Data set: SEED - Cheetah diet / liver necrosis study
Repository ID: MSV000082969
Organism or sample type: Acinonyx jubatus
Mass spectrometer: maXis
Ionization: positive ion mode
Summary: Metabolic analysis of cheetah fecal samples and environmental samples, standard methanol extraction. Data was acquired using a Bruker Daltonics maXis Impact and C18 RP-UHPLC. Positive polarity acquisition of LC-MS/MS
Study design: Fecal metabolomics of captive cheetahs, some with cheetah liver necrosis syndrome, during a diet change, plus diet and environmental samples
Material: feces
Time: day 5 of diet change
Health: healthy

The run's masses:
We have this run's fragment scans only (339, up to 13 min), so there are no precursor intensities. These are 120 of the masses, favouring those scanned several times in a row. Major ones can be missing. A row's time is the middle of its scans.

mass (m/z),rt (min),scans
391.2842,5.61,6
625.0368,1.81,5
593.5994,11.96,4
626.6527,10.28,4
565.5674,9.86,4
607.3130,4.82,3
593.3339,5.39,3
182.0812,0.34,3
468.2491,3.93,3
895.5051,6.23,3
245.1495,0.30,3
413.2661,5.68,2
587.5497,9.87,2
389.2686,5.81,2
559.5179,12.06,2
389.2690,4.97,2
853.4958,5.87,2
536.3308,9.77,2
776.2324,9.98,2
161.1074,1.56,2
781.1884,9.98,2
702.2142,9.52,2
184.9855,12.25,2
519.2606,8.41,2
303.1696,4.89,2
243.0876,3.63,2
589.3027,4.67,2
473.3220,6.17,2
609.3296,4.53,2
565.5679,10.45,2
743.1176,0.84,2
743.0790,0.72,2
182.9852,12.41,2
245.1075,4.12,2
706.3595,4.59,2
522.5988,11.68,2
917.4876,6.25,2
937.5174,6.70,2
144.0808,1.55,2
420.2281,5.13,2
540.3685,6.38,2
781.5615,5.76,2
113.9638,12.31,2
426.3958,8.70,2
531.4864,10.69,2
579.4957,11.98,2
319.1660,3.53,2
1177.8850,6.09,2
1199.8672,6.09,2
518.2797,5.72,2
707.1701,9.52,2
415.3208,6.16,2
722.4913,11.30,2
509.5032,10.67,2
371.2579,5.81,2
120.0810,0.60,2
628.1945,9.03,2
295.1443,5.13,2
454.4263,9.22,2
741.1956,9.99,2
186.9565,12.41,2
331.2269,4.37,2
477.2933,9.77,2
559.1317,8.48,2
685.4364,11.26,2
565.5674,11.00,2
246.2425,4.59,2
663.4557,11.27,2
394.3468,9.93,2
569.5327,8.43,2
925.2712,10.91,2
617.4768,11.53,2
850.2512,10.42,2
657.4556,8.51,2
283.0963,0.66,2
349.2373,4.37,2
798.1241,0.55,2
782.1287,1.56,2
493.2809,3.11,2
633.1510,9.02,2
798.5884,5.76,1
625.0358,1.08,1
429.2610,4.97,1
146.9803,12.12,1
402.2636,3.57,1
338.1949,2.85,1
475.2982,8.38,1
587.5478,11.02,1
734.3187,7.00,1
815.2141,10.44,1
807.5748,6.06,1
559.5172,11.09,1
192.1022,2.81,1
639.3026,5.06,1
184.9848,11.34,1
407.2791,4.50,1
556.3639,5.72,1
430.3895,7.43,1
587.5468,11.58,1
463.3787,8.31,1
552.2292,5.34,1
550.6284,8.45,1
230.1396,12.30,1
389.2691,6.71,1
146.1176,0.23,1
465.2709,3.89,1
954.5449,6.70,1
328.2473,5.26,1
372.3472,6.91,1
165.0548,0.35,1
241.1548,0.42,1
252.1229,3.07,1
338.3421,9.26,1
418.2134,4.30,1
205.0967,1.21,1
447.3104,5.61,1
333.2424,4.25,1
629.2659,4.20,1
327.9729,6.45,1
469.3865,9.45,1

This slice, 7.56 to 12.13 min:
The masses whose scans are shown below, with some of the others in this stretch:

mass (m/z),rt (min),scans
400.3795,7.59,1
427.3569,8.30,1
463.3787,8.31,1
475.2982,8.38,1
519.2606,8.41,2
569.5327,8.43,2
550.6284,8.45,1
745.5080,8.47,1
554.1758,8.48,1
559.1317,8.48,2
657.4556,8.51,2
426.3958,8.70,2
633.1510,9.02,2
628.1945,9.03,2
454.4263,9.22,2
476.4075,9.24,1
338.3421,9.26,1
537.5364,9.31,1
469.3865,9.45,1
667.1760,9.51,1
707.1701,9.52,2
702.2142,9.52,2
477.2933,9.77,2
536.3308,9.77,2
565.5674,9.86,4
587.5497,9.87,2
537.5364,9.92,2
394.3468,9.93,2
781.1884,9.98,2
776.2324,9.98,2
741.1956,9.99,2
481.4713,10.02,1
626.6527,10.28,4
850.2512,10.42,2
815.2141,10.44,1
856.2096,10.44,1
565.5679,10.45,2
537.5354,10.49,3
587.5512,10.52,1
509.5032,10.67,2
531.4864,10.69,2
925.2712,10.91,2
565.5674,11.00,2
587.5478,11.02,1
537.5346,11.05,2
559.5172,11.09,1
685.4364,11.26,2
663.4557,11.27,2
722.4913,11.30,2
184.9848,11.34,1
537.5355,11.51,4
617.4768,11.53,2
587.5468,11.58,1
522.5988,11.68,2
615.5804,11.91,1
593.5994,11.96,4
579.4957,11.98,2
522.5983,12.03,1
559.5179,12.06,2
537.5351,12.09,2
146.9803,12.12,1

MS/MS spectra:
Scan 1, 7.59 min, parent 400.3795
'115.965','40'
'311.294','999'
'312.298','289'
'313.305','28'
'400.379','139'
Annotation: Tentative composition C24H50NO3+.
Fragment ions:
  311.294 C20H39O2+
  400.379 precursor
Candidates for C24H50NO3 [M]+, with the chance of each:
  2-hydroxyethyl-dimethyl-(2-octadecanoyloxyethyl)azanium, CCCCCCCCCCCCCCCCCC(=O)OCC[N+](C)(C)CCO 0.42
  not listed 0.58

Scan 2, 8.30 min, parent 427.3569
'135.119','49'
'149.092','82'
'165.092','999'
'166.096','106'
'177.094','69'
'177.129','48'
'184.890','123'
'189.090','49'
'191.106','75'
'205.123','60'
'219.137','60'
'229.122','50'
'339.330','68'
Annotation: Ion formula C29H47O2+; adduct and structure open. A better scan would help confirm this.

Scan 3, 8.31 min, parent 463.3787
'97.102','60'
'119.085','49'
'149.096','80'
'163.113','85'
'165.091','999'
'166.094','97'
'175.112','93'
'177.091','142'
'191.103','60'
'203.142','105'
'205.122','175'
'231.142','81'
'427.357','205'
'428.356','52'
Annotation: Tentatively Cc1c(C)c2c(c(C)c1O)CCC(C)(CCCC(C)CCCC(C)(O)CCCC(C)(C)O)O2 or a related isomer (C29H50O4, [M+H]+). Class: Prenol lipids.
Fragment ions:
  97.102 C7H13+
  119.085 C9H11+
  149.096 C10H13O+
  163.113 C11H15O+
  165.091 C10H13O2+
  175.112 C12H15O+
  177.091 C11H13O2+
  205.122 C13H17O2+
  427.357 C29H47O2+
Candidates for C29H50O4 [M+H]+, with the chance of each:
  Cc1c(C)c2c(c(C)c1O)CCC(C)(CCCC(C)CCCC(C)(O)CCCC(C)(C)O)O2 0.37
  CC1=C(C)C(=O)C(CCC(C)(O)CCCC(C)CCCC(C)CCCC(C)(C)O)=C(C)C1=O 0.10
  Cc1c(C)c2c(c(C)c1O)CCC(C)(CCCC(C)CC(O)CC(C)CCCC(C)(C)O)O2 0.09
  Cc1c(C)c2c(c(C)c1O)CC(O)C(C)(CCCC(C)CCCC(C)CCCC(C)CO)O2 (in silico) 0.04
  not listed 0.40

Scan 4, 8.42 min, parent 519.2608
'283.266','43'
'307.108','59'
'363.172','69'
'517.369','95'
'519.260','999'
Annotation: Tentative composition C32H36N2NaO3+. This ion alone may not settle the call.

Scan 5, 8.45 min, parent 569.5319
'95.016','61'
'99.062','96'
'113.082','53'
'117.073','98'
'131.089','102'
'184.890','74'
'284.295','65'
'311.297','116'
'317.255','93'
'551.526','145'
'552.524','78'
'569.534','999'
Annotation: Reads as inorganic or metal-containing ion. A better scan would help confirm this.

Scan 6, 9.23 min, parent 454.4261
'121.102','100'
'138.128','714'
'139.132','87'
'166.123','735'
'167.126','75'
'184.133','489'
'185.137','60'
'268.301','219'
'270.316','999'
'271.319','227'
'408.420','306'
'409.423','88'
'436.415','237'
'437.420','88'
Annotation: Tentatively 10-(octadecylamino)-10-oxodecanoic acid, CCCCCCCCCCCCCCCCCCNC(=O)CCCCCCCCC(=O)O or a related isomer (C28H55NO3, [M+H]+). Class: Fatty Acyls.
Fragment ions:
  121.102 C9H13+
  138.128 C9H16N+
  166.123 C10H16NO+
  184.133 C10H18NO2+
  268.301 C18H38N+
  270.316 C18H40N+
  408.420 C27H54NO+
  436.415 C28H54NO2+

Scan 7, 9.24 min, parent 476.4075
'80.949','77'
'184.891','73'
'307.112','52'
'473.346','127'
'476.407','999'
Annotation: Appears at about the same time as scan 6, and the two masses fit one molecule, C28H55NO3, as [M+H]+ there and [M+Na]+ here. So this ion is probably C28H55NNaO3+.

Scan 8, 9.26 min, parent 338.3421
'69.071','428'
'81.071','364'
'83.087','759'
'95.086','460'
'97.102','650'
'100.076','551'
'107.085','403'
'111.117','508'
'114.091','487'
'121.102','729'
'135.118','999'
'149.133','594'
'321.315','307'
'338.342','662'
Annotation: Likely formula C22H43NO ([M+H]+, ion C22H44NO+).
Fragment ions:
  83.087 C6H11+
  95.086 C7H11+
  97.102 C7H13+
  100.076 C5H10NO+
  107.085 C8H11+
  111.117 C8H15+
  114.091 C6H12NO+
  121.102 C9H13+
  135.118 C10H15+
  149.133 C11H17+
  321.315 C22H41O+
  338.342 precursor

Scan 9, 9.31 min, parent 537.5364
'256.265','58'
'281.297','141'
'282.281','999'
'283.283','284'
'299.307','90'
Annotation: Tentative composition C34H69N2O2+. A better scan would help confirm this.

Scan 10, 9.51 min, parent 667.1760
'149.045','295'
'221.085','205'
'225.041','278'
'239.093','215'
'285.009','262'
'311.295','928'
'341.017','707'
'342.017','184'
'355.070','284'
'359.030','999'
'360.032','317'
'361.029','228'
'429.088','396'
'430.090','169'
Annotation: No annotation.

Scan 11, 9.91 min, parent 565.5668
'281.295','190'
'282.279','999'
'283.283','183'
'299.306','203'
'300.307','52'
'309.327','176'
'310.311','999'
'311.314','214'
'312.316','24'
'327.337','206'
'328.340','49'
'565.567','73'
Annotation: Likely N-[2-(hexadecanoylamino)ethyl]octadecanamide, CCCCCCCCCCCCCCCCCC(=O)NCCNC(=O)CCCCCCCCCCCCCCC or a close isomer (C36H72N2O2, [M+H]+). Class: Fatty Acyls.
Fragment ions:
  281.295 C18H37N2+
  282.279 C18H36NO+
  299.306 C18H39N2O+
  309.327 C20H41N2+
  310.311 C20H40NO+
  327.337 C20H43N2O+
  565.567 precursor

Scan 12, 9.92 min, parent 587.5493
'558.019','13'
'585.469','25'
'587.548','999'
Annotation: Appears at about the same time as scan 11, and together they fit one molecule, C36H72N2O2, as [M+H]+ there and [M+Na]+ here. The ion is then C36H72N2NaO2+.

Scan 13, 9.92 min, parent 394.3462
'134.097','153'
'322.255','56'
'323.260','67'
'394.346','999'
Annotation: Likely DODPA, CC(C)(C)CC(C)(C)c1ccc(Nc2ccc(C(C)(C)CC(C)(C)C)cc2)cc1 (C28H43N, [M+H]+). Class: Benzene and substituted derivatives.
Fragment ions:
  134.097 C9H12N+
  323.260 C23H33N+•
  394.346 precursor
Candidates for C28H43N [M+H]+, with the chance of each:
  DODPA, CC(C)(C)CC(C)(C)c1ccc(Nc2ccc(C(C)(C)CC(C)(C)C)cc2)cc1 0.70
  CCCCCC(C)(C)c1ccc(Nc2ccc(C(C)(C)CCCCC)cc2)cc1 0.12
  CCC(C)(C)C(C)(C)c1ccc(Nc2ccc(C(C)(C)C(C)(C)CC)cc2)cc1 0.04
  not listed 0.14

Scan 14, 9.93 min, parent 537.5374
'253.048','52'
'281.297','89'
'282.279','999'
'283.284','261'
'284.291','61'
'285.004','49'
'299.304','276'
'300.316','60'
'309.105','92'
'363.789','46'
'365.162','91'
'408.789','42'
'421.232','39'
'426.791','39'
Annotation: Tentatively N-[2-(hexadecanoylamino)ethyl]hexadecanamide, CCCCCCCCCCCCCCCC(=O)NCCNC(=O)CCCCCCCCCCCCCCC or a related isomer (C34H68N2O2, [M+H]+). Class: Fatty Acyls.
Fragment ions:
  282.279 C18H36NO+

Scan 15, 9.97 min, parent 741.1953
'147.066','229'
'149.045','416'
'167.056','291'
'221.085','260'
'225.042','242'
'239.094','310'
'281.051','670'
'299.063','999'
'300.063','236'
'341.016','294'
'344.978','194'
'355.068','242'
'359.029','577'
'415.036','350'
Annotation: Fragments with one fitting formula: 167.056 C6H7N4O2+, 149.045 C5H9O5+.

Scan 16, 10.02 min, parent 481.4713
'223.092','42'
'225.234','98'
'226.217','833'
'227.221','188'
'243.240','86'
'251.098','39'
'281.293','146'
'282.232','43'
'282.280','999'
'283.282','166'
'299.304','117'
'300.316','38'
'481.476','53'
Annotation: Ranked ion formulas (unconfirmed): C30H61N2O2+ 0.29.

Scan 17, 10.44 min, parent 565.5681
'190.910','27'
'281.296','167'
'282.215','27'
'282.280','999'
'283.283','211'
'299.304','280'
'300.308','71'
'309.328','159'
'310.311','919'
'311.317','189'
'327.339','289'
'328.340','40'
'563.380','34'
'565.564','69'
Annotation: Likely N-[2-(hexadecanoylamino)ethyl]octadecanamide, CCCCCCCCCCCCCCCCCC(=O)NCCNC(=O)CCCCCCCCCCCCCCC or a close isomer (C36H72N2O2, [M+H]+). Class: Fatty Acyls.
Fragment ions:
  281.296 C18H37N2+
  282.280 C18H36NO+
  309.328 C20H41N2+
  310.311 C20H40NO+
  565.564 precursor

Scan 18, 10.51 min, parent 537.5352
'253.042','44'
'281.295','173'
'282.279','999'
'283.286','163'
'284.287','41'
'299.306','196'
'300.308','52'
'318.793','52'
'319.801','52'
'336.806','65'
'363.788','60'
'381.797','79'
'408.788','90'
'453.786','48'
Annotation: Tentatively N-[2-(hexadecanoylamino)ethyl]hexadecanamide, CCCCCCCCCCCCCCCC(=O)NCCNC(=O)CCCCCCCCCCCCCCC or a related isomer (C34H68N2O2, [M+H]+). Class: Fatty Acyls.
Fragment ions:
  281.295 C18H37N2+
  282.279 C18H36NO+
  299.306 C18H39N2O+

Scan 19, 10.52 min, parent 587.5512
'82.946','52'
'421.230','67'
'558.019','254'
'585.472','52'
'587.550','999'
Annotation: Appears at about the same time as scan 17, and together they fit one molecule, C36H72N2O2, as [M+H]+ there and [M+Na]+ here. From this scan alone: Reads as inorganic or metal-containing ion. A better scan would help confirm this.

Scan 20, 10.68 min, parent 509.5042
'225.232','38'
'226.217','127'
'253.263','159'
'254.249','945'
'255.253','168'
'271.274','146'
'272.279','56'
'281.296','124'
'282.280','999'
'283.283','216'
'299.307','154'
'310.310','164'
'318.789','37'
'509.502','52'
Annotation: Tentatively N-[2-(tetradecanoylamino)ethyl]hexadecanamide, CCCCCCCCCCCCCCCC(=O)NCCNC(=O)CCCCCCCCCCCCC or a related isomer (C32H64N2O2, [M+H]+). Class: Fatty Acyls.
Fragment ions:
  226.217 C14H28NO+
  253.263 C16H33N2+
  254.249 C16H32NO+
  271.274 C16H35N2O+
  281.296 C18H37N2+
  282.280 C18H36NO+
  310.310 C20H40NO+
  509.502 precursor

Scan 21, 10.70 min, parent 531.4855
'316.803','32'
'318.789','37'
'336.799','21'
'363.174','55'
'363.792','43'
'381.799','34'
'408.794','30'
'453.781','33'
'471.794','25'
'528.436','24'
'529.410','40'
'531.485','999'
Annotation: Elutes with scan 20, and together they fit one molecule, C32H64N2O2, as [M+H]+ there and [M+Na]+ here. The ion is then C32H64N2NaO2+.

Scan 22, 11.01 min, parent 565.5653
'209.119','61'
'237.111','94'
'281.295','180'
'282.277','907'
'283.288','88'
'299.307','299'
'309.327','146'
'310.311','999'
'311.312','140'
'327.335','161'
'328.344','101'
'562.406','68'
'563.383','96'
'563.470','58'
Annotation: Tentatively N-[2-(hexadecanoylamino)ethyl]octadecanamide, CCCCCCCCCCCCCCCCCC(=O)NCCNC(=O)CCCCCCCCCCCCCCC or a related isomer (C36H72N2O2, [M+H]+). A better scan would help confirm this.
Fragment ions:
  281.295 C18H37N2+
  299.307 C18H39N2O+
  309.327 C20H41N2+
  310.311 C20H40NO+

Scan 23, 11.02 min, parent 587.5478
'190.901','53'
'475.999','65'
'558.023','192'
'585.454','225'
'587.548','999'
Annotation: Comes out with scan 22, and the two masses fit one molecule, C36H72N2O2, as [M+H]+ there and [M+Na]+ here. From this scan alone: Reads as inorganic or metal-containing ion. A better scan would help confirm this.

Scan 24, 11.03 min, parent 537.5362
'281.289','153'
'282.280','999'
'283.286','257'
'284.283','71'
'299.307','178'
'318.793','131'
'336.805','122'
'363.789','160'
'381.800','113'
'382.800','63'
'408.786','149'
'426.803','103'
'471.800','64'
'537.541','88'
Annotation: Tentatively N-[2-(hexadecanoylamino)ethyl]hexadecanamide, CCCCCCCCCCCCCCCC(=O)NCCNC(=O)CCCCCCCCCCCCCCC or a related isomer (C34H68N2O2, [M+H]+).

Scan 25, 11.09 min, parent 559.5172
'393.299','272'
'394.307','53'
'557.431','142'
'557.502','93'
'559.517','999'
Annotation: Reads as inorganic or metal-containing ion. A better scan would help confirm this.

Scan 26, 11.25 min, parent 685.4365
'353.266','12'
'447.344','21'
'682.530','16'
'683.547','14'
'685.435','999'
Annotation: Ion formula C42H63NaO4P+; adduct and structure open. This ion alone may not settle the call.

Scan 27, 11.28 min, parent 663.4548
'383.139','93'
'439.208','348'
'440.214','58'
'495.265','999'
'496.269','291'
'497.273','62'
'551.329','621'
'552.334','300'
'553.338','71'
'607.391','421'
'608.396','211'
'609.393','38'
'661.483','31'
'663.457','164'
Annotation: [M+H]+, C42H63O4P, CC(C)(C)c1ccc(OP(=O)(Oc2ccc(C(C)(C)C)cc2C(C)(C)C)Oc2ccc(C(C)(C)C)cc2C(C)(C)C)c(C(C)(C)C)c1, Tris(2,4-di-tert-butylphenyl)phosphate [level 2]. (Organic phosphoric acids and derivatives).
Fragment ions:
  495.265 C30H40O4P+
  551.329 C34H48O4P+
  607.391 C38H56O4P+
  663.457 precursor

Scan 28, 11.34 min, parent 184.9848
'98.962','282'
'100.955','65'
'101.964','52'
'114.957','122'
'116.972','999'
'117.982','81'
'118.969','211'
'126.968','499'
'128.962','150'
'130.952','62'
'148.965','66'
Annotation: Reads as inorganic or metal-containing ion.

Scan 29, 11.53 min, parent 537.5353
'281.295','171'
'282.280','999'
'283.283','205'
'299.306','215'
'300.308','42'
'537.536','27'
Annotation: Tentatively N-[2-(hexadecanoylamino)ethyl]hexadecanamide, CCCCCCCCCCCCCCCC(=O)NCCNC(=O)CCCCCCCCCCCCCCC or a related isomer (C34H68N2O2, [M+H]+). Class: Fatty Acyls.
Fragment ions:
  281.295 C18H37N2+
  282.280 C18H36NO+
  299.306 C18H39N2O+
  537.536 precursor

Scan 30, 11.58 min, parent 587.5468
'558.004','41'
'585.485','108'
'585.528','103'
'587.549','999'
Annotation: Reads as inorganic or metal-containing ion. A better scan would help confirm this.

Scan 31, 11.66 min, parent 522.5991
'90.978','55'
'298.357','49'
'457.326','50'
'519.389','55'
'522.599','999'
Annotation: Tentative composition C36H76N+. A better scan would help confirm this.

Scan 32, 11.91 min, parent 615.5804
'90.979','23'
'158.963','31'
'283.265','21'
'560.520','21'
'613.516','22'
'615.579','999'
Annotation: Ion formula C38H76N2NaO2+; adduct and structure open. This ion alone may not settle the call.

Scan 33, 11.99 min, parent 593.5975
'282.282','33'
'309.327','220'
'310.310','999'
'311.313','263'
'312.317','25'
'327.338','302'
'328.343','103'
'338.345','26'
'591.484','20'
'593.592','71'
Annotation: Tentative composition C38H77N2O2+. The call may need more than this one scan.
Fragment ions:
  309.327 C20H41N2+
  310.310 C20H40NO+
  327.338 C20H43N2O+
  593.592 precursor
Candidates for C38H76N2O2 [M+H]+, with the chance of each:
  CCCCCCCCCCCCCCCCCC(=O)NCCNC(=O)CCCCCCCCCCCCCCCCC 0.52
  N-(2-aminoethyl)-N-octadecanoyloctadecanamide, CCCCCCCCCCCCCCCCCC(=O)N(CCN)C(=O)CCCCCCCCCCCCCCCCC 0.03
  not listed 0.45

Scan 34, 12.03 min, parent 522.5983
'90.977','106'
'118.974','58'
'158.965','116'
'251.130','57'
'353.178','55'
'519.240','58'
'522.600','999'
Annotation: Tentative composition C36H76N+. A better scan would help confirm this.

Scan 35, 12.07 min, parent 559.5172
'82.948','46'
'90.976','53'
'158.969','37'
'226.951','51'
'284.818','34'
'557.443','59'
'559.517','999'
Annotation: Ion formula C34H68N2NaO2+; adduct and structure open. This ion alone may not settle the call.

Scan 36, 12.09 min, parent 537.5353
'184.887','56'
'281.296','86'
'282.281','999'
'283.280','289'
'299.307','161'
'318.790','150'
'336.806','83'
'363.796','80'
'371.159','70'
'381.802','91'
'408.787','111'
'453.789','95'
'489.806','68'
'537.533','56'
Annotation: Ion formula C34H69N2O2+; adduct and structure open.

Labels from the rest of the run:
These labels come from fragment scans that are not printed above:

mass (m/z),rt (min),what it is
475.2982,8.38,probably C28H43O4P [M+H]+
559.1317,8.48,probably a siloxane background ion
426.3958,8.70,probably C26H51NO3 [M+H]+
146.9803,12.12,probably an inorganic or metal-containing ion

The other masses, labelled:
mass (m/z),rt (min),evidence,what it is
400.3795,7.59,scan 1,tentatively C24H50NO3+
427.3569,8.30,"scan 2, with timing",probably [M+H-2H2O]+ of the molecule that gives 463.3787 (C29H50O4)
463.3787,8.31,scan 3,"tentatively Cc1c(C)c2c(c(C)c1O)CCC(C)(CCCC(C)CCCC(C)(O)CCCC(C)(C)O)O2 or an isomer, C29H50O4 [M+H]+"
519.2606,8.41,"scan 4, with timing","tentatively C32H36N2NaO3+, though it may just be [M+2Na-H]+ of the molecule that gives 475.2982 (C28H43O4P)"
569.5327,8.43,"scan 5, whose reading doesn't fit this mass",unknown
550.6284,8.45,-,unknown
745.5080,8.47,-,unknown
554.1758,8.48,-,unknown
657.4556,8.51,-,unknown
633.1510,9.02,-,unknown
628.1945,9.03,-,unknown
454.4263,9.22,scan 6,"tentatively 10-(octadecylamino)-10-oxodecanoic acid or an isomer, C28H55NO3 [M+H]+, usually a lab contaminant"
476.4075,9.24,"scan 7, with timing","probably [M+Na]+ of the molecule that gives 454.4263 (tentatively 10-(octadecylamino)-10-oxodecanoic acid or an isomer), usually a lab contaminant"
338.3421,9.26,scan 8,probably C22H43NO [M+H]+
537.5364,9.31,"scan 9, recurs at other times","tentatively C34H69N2O2+ (perhaps background, or a peak's tail)"
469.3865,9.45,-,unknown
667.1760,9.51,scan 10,unknown
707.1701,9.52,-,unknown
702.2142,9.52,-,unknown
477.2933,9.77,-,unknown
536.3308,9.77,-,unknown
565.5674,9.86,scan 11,"likely N-[2-(hexadecanoylamino)ethyl]octadecanamide or an isomer, C36H72N2O2 [M+H]+, usually a lab contaminant"
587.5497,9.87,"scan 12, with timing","probably [M+Na]+ of the molecule that gives 565.5674 (likely N-[2-(hexadecanoylamino)ethyl]octadecanamide or an isomer), usually a lab contaminant"
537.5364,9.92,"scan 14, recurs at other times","tentatively N-[2-(hexadecanoylamino)ethyl]hexadecanamide or an isomer, C34H68N2O2 [M+H]+, usually a lab contaminant (perhaps background, or a peak's tail)"
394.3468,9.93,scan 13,"likely DODPA, C28H43N [M+H]+, usually a lab contaminant"
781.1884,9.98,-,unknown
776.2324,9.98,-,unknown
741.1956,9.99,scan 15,unknown
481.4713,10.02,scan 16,unknown
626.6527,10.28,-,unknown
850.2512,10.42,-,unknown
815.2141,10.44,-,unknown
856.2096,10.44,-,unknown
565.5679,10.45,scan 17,"likely N-[2-(hexadecanoylamino)ethyl]octadecanamide or an isomer, C36H72N2O2 [M+H]+, usually a lab contaminant"
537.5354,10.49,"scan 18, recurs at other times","tentatively N-[2-(hexadecanoylamino)ethyl]hexadecanamide or an isomer, C34H68N2O2 [M+H]+, usually a lab contaminant (perhaps background, or a peak's tail)"
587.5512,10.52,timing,"probably [M+Na]+ of the molecule that gives 565.5679 (likely N-[2-(hexadecanoylamino)ethyl]octadecanamide or an isomer), usually a lab contaminant"
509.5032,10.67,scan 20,"tentatively N-[2-(tetradecanoylamino)ethyl]hexadecanamide or an isomer, C32H64N2O2 [M+H]+, usually a lab contaminant"
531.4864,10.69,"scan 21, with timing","probably [M+Na]+ of the molecule that gives 509.5032 (C32H64N2O2), usually a lab contaminant"
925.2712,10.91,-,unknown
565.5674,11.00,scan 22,"tentatively N-[2-(hexadecanoylamino)ethyl]octadecanamide or an isomer, C36H72N2O2 [M+H]+, usually a lab contaminant"
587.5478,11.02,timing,"probably [M+Na]+ of the molecule that gives 565.5674 (tentatively N-[2-(hexadecanoylamino)ethyl]octadecanamide or an isomer), usually a lab contaminant"
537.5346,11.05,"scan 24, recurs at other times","tentatively N-[2-(hexadecanoylamino)ethyl]hexadecanamide or an isomer, C34H68N2O2 [M+H]+, usually a lab contaminant (perhaps background, or a peak's tail)"
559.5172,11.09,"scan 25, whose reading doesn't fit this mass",unknown
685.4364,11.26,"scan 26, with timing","probably [M+Na]+ of the molecule that gives 663.4557 (putatively Tris(2,4-di-tert-butylphenyl)phosphate), usually a lab contaminant"
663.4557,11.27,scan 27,"putatively Tris(2,4-di-tert-butylphenyl)phosphate, C42H63O4P [M+H]+, usually a lab contaminant"
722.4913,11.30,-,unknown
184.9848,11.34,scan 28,probably an inorganic or metal-containing ion
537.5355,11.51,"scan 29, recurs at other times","tentatively N-[2-(hexadecanoylamino)ethyl]hexadecanamide or an isomer, C34H68N2O2 [M+H]+, usually a lab contaminant (perhaps background, or a peak's tail)"
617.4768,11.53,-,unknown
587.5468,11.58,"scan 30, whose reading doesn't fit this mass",unknown
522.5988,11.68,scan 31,tentatively C36H76N+
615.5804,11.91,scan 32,probably C38H76N2NaO2+
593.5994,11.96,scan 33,tentatively C38H77N2O2+
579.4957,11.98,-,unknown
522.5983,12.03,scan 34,tentatively C36H76N+
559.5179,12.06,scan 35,probably C34H68N2NaO2+
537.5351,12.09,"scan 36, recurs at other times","probably C34H69N2O2+ (perhaps background, or a peak's tail)"

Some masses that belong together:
- At 8.31 min, 2 masses probably come from one molecule, tentatively Cc1c(C)c2c(c(C)c1O)CCC(C)(CCCC(C)CCCC(C)(O)CCCC(C)(C)O)O2 or an isomer (C29H50O4): 463.3787 [M+H]+ and 427.3569 [M+H-2H2O]+.
- At 9.22 min, 2 masses probably come from one molecule, tentatively 10-(octadecylamino)-10-oxodecanoic acid or an isomer (C28H55NO3), usually a lab contaminant: 454.4263 [M+H]+ and 476.4075 [M+Na]+.
- At 9.86 min, 2 masses probably come from one molecule, likely N-[2-(hexadecanoylamino)ethyl]octadecanamide or an isomer (C36H72N2O2), usually a lab contaminant: 565.5674 [M+H]+ and 587.5497 [M+Na]+.
- At 10.45 min, 2 masses probably come from one molecule, likely N-[2-(hexadecanoylamino)ethyl]octadecanamide or an isomer (C36H72N2O2), usually a lab contaminant: 565.5679 [M+H]+ and 587.5512 [M+Na]+.
- At 10.67 min, 2 masses probably come from one molecule, tentatively N-[2-(tetradecanoylamino)ethyl]hexadecanamide or an isomer (C32H64N2O2), usually a lab contaminant: 509.5032 [M+H]+ and 531.4864 [M+Na]+.
- At 11.00 min, 2 masses probably come from one molecule, tentatively N-[2-(hexadecanoylamino)ethyl]octadecanamide or an isomer (C36H72N2O2), usually a lab contaminant: 565.5674 [M+H]+ and 587.5478 [M+Na]+.
- At 11.27 min, 2 masses probably come from one molecule, putatively Tris(2,4-di-tert-butylphenyl)phosphate (C42H63O4P), usually a lab contaminant: 663.4557 [M+H]+ and 685.4364 [M+Na]+.